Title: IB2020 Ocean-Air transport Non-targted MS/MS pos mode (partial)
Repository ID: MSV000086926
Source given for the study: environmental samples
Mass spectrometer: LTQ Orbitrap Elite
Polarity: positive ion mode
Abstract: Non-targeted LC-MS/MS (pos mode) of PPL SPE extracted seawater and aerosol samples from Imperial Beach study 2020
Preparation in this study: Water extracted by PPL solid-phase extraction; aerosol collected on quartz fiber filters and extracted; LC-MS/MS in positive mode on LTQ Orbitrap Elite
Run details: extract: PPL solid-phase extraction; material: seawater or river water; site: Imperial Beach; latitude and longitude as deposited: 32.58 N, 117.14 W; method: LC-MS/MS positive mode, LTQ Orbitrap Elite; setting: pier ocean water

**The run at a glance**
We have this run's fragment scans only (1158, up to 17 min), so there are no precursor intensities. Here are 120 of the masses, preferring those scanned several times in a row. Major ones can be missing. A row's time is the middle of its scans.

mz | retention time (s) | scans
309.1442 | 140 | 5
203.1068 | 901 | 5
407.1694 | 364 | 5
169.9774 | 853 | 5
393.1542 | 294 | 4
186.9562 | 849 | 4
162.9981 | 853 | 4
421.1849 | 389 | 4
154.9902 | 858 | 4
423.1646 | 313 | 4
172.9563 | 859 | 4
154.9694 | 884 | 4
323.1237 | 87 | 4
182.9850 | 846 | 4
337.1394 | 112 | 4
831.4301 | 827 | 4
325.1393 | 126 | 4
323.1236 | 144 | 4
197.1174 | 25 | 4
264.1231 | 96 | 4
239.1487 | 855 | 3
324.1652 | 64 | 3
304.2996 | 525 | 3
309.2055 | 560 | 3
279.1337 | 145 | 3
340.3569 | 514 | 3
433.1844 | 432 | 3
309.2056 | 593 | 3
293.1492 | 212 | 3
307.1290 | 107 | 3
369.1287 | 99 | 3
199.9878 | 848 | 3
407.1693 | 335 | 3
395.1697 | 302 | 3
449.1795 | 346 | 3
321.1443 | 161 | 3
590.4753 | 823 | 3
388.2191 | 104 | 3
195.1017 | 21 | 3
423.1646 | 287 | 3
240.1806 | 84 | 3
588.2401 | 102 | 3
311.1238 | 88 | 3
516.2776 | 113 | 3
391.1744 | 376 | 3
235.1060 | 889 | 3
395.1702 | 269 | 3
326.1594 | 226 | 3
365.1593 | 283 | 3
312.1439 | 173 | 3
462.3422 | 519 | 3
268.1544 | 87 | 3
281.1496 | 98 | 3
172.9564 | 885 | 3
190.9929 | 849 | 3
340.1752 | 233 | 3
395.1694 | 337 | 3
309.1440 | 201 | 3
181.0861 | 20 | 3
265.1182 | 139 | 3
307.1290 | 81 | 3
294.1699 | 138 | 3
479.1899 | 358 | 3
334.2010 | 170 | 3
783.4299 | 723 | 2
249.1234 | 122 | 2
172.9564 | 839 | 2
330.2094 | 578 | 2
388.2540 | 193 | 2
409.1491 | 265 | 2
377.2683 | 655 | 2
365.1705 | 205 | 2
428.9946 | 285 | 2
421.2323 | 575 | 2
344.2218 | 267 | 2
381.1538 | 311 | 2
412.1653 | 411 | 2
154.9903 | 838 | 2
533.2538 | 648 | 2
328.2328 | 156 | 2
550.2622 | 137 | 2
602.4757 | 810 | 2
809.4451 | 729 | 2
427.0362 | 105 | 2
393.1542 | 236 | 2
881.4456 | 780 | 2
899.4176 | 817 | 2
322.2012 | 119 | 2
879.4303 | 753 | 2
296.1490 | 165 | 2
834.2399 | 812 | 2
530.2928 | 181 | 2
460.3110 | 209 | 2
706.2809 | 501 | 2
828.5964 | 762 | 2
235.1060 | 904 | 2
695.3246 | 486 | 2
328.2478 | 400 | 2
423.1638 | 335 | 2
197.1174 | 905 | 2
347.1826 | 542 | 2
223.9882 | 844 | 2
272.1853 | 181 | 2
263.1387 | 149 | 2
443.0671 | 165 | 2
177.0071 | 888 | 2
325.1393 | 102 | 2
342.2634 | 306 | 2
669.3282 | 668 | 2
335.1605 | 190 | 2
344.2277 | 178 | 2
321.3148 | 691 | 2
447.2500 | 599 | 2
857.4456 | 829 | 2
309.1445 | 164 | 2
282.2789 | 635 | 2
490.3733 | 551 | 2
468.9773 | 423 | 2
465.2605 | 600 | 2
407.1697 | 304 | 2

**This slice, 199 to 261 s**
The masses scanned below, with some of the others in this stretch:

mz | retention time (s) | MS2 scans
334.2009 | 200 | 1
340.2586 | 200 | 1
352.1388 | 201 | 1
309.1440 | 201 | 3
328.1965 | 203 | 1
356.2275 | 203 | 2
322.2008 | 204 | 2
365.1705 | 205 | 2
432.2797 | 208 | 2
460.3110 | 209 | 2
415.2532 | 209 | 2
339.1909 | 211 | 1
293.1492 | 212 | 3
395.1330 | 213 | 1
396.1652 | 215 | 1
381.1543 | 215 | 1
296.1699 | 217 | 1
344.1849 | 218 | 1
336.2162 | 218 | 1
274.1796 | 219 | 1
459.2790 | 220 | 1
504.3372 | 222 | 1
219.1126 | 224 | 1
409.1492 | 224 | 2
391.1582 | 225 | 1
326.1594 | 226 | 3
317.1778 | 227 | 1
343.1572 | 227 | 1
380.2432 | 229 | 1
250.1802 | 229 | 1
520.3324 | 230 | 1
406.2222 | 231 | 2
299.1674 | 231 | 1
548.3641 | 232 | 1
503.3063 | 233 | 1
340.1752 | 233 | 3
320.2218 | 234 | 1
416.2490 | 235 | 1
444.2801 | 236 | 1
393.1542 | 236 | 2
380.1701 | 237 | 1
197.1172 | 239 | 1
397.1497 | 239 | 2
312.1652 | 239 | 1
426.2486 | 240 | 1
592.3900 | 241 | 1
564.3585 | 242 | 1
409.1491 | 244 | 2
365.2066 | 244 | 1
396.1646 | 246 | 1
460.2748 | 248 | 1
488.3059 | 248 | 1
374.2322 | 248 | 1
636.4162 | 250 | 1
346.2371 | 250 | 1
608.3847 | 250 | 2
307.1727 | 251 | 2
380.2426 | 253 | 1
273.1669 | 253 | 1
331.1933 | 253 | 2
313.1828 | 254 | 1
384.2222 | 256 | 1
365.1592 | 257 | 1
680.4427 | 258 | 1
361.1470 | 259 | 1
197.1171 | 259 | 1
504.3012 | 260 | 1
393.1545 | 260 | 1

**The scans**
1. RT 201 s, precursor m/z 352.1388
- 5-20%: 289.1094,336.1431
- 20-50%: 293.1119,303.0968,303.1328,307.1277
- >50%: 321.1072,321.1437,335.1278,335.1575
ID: Likely metal adduct ion. (p = 0.63)

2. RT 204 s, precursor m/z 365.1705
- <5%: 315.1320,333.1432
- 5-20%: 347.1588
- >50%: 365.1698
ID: Precursor loses H2O to 347.1588, CH4O to 333.1432. Likely formula C18H24N2O6 ([M+H]+, ion C18H25N2O6+). (p = 0.78)

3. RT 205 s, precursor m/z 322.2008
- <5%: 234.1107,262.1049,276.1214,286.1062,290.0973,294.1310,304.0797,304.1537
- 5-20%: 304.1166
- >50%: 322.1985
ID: Best ion formula, uncertain: C18H28NO4+. A better scan would help confirm this.

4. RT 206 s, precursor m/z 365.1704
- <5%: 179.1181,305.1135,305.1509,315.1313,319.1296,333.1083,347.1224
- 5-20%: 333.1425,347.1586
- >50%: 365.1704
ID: Ion formula C18H25N2O6+; adduct and structure open. (p = 0.98)

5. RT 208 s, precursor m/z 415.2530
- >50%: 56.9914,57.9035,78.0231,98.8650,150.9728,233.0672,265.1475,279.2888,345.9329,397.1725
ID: Ion formula C18H39O10+; adduct and structure open. A better scan would help confirm this.

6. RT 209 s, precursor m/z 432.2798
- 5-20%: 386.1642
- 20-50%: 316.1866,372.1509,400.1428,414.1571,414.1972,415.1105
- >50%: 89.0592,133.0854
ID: Best ion formula, uncertain: C18H42NO10+. (p = 0.76)

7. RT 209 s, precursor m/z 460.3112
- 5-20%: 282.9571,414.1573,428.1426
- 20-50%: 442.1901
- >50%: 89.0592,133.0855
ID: Likely formula C20H42O10 ([M+NH4]+, ion C20H46NO10+). (p = 0.78). Class: Organooxygen compounds.
Chance of each structure for C20H42O10 [M+NH4]+:
- 0.36 OCCOCCOCCOCCOCCCCOCCOCCOCCOCCO
- 0.10 PEG-10EO, CCOCCOCCOCCOCCOCCOCCOCCOCCOCCO
- 0.54 other

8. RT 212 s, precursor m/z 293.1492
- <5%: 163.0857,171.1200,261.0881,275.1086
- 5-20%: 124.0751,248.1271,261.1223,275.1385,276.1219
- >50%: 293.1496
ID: Precursor loses NH3 to 276.1219, H2O to 275.1385, CH4O to 261.1223, CH3NO to 248.1271. Likely formula C15H20N2O4 ([M+H]+, ion C15H21N2O4+). (p = 0.72).
Chance of each structure for C15H20N2O4 [M+H]+:
- 0.12 Bripiodionen, CC(C)C1OC(=C2C(=O)C(CC(N)=O)N=C2O)C=CC1C
- 0.09 Epiderstatin, CC1CC(C)C(O)=NC1=CC(=O)CC1CC(=O)N=C(O)C1
- 0.79 other

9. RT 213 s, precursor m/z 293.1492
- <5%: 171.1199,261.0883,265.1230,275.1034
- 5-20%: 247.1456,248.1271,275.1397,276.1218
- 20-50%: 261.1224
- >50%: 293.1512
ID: Precursor loses NH3 to 276.1218, CH4O to 261.1224, CH3NO to 248.1271. Formula: undetermined. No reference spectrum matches.

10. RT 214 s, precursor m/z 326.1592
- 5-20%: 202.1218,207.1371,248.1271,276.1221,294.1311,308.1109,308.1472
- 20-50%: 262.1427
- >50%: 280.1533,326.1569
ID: Likely formula C16H23NO6 ([M+H]+, ion C16H24NO6+). (p = 0.95). Class: Carboxylic acids and derivatives.
Chance of each structure for C16H23NO6 [M+H]+:
- 0.09 COC(=O)CC1C(C(C)=CC=CC(C)C(=O)O)CNC1C(=O)O (in silico)
- 0.06 CC(=CC=CC(C)(C)C(=O)O)C1CNC(C(=O)O)C1CC(=O)O
- 0.03 COC(=O)C(C)C=CC=C(C)C1CNC(C(=O)O)C1CC(=O)O (in silico)
- 0.82 other

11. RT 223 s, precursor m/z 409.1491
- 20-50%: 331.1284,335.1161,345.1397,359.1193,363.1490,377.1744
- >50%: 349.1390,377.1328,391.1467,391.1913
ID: Formula: undetermined. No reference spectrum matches.

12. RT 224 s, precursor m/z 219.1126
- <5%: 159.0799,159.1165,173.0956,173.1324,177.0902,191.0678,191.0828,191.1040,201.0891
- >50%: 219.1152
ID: Formula: undetermined. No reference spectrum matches.

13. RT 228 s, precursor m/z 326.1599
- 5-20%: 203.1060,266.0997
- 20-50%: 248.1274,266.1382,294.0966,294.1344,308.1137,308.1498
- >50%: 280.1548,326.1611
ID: Precursor loses C2H4O2 to 266.1382. Formula: undetermined. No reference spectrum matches.

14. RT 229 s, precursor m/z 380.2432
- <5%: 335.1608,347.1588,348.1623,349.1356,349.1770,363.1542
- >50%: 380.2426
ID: Best ion formula, uncertain: C21H34NO5+. This ion alone may not settle the call.

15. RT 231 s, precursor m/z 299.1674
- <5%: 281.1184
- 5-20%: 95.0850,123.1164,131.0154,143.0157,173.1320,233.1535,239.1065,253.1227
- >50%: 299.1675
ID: Best ion formula, uncertain: C16H27O3S+. A better scan would help confirm this. (p = 0.74)

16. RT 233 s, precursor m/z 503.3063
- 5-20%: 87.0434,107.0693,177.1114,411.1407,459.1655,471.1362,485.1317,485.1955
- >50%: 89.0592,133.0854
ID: Likely undecaethylene glycol, OCCOCCOCCOCCOCCOCCOCCOCCOCCOCCOCCO (C22H46O12, [M+H]+). (p = 0.83). Class: Organooxygen compounds.
Chance of each structure for C22H46O12 [M+H]+:
- 0.83 undecaethylene glycol, OCCOCCOCCOCCOCCOCCOCCOCCOCCOCCOCCO
- 0.17 other

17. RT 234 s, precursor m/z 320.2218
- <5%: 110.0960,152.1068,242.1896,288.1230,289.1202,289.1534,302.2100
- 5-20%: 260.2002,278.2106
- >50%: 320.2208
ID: Likely formula C19H29NO3 ([M+H]+, ion C19H30NO3+). (p = 0.81)

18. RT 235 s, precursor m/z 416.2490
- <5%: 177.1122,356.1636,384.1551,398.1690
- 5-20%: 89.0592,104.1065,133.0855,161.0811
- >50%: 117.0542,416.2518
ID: Small ions: 161.0811 C8H9N4+, 133.0855 C6H13O3+, 117.0542 C5H9O3+, 104.1065 C5H14NO+, 89.0592 C4H9O2+. Commonly read as 133.0855 (polyethylene glycol unit), 89.0592 (polyethylene glycol unit), though other structures fit. Formula candidates: C17H38NO10+ 0.27. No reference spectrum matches.

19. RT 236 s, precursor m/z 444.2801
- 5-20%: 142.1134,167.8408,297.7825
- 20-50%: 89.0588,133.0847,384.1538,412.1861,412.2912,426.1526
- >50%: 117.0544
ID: Ion formula C19H42NO10+; adduct and structure open. A better scan would help confirm this.

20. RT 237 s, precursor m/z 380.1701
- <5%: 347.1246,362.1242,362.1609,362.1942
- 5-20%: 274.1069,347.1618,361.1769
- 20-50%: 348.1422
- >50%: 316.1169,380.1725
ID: Precursor loses CH4O to 348.1422. Best ion formula, uncertain: C19H26NO7+. (p = 0.57)

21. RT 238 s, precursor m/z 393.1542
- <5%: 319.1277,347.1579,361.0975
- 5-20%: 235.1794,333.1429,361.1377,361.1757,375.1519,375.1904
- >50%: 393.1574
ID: Ion formula C20H25O8+; adduct and structure open. A better scan would help confirm this.

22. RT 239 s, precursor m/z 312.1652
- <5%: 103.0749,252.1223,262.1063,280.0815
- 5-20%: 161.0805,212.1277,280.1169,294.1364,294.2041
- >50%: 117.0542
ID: Likely formula C12H22O8 ([M+NH4]+, ion C12H26NO8+). (p = 0.98).
Chance of each structure for C12H22O8 [M+NH4]+:
- 0.23 COC(=O)COCCOCCOCCOCC(=O)OC
- 0.09 CC(O)C(=O)OCCOCCOCCOC(=O)C(C)O
- 0.09 O=C(O)CCOCCOCCOCCOCCC(=O)O
- 0.09 COCC(=O)OCCOCCOCCOC(=O)COC
- 0.50 other

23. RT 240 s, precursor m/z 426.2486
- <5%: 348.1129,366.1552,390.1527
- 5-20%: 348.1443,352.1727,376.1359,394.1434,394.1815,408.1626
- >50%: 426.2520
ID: Formula: undetermined. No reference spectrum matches.

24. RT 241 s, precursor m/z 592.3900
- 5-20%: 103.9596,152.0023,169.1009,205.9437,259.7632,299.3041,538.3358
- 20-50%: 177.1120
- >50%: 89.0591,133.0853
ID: Likely formula C26H54O13 ([M+NH4]+, ion C26H58NO13+). (p = 0.81) Class: Organooxygen compounds. A better scan would help confirm this.

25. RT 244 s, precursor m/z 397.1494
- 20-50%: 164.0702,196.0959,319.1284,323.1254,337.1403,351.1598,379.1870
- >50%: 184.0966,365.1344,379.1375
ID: Likely calcium adduct ion: CaC14H28N3O6Na+. (p = 0.60)

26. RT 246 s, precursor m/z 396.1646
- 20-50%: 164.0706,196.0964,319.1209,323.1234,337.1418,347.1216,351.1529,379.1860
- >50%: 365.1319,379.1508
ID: Formula: undetermined. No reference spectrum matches.

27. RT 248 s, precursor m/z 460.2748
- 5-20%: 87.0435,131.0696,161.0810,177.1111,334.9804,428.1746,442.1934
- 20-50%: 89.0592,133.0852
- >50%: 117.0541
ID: Small ions: 161.0810 C8H9N4+, 133.0852 C6H13O3+, 117.0541 C5H9O3+, 89.0592 C4H9O2+, 87.0435 C4H7O2+. Commonly read as 133.0852 (polyethylene glycol unit), 89.0592 (polyethylene glycol unit), though other structures fit. Formula candidates: C19H42NO11+ 0.43. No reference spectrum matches.

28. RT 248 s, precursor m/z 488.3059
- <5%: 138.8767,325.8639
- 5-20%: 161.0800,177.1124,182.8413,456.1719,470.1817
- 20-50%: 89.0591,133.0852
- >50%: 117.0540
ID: Likely formula C21H42O11 ([M+NH4]+, ion C21H46NO11+). A better scan would help confirm this. (p = 0.87).
Chance of each structure for C21H42O11 [M+NH4]+:
- 0.10 CCOC(=O)CCOCCOCCOCCOCCOCCOCCOCCOCCO
- 0.10 CCOCCOCCOCCOCCOCCOCCOCCOCCOCC(=O)OC
- 0.80 other

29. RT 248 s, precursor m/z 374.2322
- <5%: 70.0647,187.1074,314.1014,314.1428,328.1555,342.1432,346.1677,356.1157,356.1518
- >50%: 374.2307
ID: Small ions: 70.0647 C4H8N+. Commonly read as 70.0647 (proline immonium), though other structures fit. Formula: undetermined. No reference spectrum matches.

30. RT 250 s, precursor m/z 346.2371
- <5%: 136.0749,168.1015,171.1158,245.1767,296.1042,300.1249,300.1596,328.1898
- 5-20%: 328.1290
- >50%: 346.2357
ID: Best ion formula, uncertain: C21H32NO3+. A better scan would help confirm this.

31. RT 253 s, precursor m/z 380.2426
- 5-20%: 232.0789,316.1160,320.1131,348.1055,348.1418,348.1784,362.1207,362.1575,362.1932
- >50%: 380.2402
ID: Formula: undetermined. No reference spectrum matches.

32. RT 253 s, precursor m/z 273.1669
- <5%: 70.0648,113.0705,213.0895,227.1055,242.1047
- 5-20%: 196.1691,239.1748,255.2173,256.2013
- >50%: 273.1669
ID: Small ions: 113.0705 C5H9N2O+, 70.0648 C4H8N+. Commonly read as 70.0648 (proline immonium), though other structures fit. Formula: undetermined. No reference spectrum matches.

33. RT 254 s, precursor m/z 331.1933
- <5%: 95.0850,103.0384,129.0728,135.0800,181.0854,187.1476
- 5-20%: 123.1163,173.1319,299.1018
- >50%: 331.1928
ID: Small ions: 173.1319 C13H17+, 123.1163 C9H15+, 103.0384 C4H7O3+, 95.0850 C7H11+. Formula: undetermined. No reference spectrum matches.

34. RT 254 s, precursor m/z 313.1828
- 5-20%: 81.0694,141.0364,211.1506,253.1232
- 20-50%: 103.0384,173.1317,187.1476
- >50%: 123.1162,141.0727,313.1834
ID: Small ions: 123.1162 C9H15+, 103.0384 C4H7O3+, 81.0694 C6H9+. Formula candidates: C17H29O3S+ 0.89. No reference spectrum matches.

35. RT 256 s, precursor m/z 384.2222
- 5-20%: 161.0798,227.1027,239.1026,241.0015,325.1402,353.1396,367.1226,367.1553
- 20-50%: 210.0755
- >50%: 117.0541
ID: Small ions: 117.0541 C5H9O3+. Formula: undetermined. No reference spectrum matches.

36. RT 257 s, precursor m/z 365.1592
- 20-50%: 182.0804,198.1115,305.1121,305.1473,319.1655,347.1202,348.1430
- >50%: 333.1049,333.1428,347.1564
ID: Likely metal adduct ion. (p = 0.70)

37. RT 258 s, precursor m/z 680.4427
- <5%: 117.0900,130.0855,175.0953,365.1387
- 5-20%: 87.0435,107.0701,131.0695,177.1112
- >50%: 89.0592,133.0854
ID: Likely formula C30H62O15 ([M+NH4]+, ion C30H66NO15+). (p = 0.87). Class: Organooxygen compounds.
Chance of each structure for C30H62O15 [M+NH4]+:
- 0.43 CCOCCOCCOCCOCCOCCOCCOCCOCCOCCOCCOCCOCCOCCOCCO
- 0.17 OCCOCCOCCOCCOCCOCCOCCCCOCCOCCOCCOCCOCCOCCOCCO
- 0.40 other

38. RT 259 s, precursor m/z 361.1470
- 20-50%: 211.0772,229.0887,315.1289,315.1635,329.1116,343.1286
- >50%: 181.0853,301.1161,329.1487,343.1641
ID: Likely calcium adduct ion: CaC14H29N2O4S+. (p = 0.57)

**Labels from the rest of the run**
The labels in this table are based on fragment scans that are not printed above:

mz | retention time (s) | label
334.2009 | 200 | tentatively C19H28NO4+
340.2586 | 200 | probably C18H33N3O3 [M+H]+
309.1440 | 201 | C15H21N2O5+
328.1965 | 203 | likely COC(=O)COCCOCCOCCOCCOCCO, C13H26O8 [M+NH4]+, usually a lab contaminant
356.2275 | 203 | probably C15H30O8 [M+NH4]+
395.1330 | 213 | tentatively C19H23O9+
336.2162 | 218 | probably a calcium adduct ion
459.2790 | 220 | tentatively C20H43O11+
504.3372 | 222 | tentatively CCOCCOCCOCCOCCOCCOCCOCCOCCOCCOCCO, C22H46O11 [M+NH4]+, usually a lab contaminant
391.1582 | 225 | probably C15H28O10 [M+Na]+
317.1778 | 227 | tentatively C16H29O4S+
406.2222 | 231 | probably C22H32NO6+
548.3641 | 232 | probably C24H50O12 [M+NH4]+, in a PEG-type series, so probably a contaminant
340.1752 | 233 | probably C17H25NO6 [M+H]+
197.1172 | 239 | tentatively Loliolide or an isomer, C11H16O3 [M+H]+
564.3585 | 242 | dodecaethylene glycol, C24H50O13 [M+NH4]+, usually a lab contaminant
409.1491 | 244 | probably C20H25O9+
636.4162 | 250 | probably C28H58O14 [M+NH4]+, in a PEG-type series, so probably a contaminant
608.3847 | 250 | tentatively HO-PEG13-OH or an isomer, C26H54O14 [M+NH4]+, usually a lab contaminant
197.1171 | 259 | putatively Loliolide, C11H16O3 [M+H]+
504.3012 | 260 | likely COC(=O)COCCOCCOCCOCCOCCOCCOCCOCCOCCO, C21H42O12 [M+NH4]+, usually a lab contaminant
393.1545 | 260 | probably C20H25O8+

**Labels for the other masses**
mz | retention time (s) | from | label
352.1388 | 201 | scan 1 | probably a metal adduct ion
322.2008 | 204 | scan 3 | tentatively C18H28NO4+
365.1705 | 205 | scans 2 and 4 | probably C18H24N2O6 [M+H]+
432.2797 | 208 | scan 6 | tentatively C18H42NO10+
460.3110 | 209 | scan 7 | probably C20H42O10 [M+NH4]+, in a PEG-type series, so probably a contaminant
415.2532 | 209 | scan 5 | probably C18H39O10+
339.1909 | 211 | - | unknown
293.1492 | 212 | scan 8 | probably C15H20N2O4 [M+H]+
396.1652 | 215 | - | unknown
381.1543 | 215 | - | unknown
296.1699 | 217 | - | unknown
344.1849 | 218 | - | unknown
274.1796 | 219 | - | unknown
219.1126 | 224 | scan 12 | unknown
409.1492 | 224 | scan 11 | unknown
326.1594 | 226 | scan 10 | probably C16H23NO6 [M+H]+
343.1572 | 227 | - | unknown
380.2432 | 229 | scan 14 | tentatively C21H34NO5+
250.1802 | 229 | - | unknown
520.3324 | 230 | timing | probably [M+NH4]+ of the molecule that gives 503.3063 (likely undecaethylene glycol), usually a lab contaminant
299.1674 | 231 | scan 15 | tentatively C16H27O3S+
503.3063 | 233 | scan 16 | likely undecaethylene glycol, C22H46O12 [M+H]+, usually a lab contaminant
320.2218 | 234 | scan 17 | probably C19H29NO3 [M+H]+
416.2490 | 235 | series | probably a PEG-type polymer or detergent, one of a series with steps of C2H4O
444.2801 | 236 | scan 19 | probably C19H42NO10+
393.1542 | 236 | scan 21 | probably C20H25O8+
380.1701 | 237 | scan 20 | tentatively C19H26NO7+
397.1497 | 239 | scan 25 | probably a calcium adduct ion
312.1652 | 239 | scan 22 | probably C12H22O8 [M+NH4]+
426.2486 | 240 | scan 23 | unknown
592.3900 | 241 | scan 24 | probably C26H54O13 [M+NH4]+, in a PEG-type series, so probably a contaminant
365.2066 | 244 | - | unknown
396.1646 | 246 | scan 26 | unknown
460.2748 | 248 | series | probably a PEG-type polymer or detergent, one of a series with steps of C2H4O
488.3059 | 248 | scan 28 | probably C21H42O11 [M+NH4]+
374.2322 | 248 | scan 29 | unknown
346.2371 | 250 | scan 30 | tentatively C21H32NO3+
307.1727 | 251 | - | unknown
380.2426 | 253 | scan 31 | unknown
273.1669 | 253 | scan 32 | unknown
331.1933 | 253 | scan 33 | unknown
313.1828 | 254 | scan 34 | unknown
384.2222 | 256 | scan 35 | unknown
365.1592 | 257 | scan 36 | probably a metal adduct ion
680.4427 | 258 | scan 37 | probably C30H62O15 [M+NH4]+, in a PEG-type series, so probably a contaminant
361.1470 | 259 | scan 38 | probably a calcium adduct ion

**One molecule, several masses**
- At 233 s, 2 masses probably come from one molecule, likely undecaethylene glycol (C22H46O12), usually a lab contaminant: 503.3063 [M+H]+ and 520.3324 [M+NH4]+.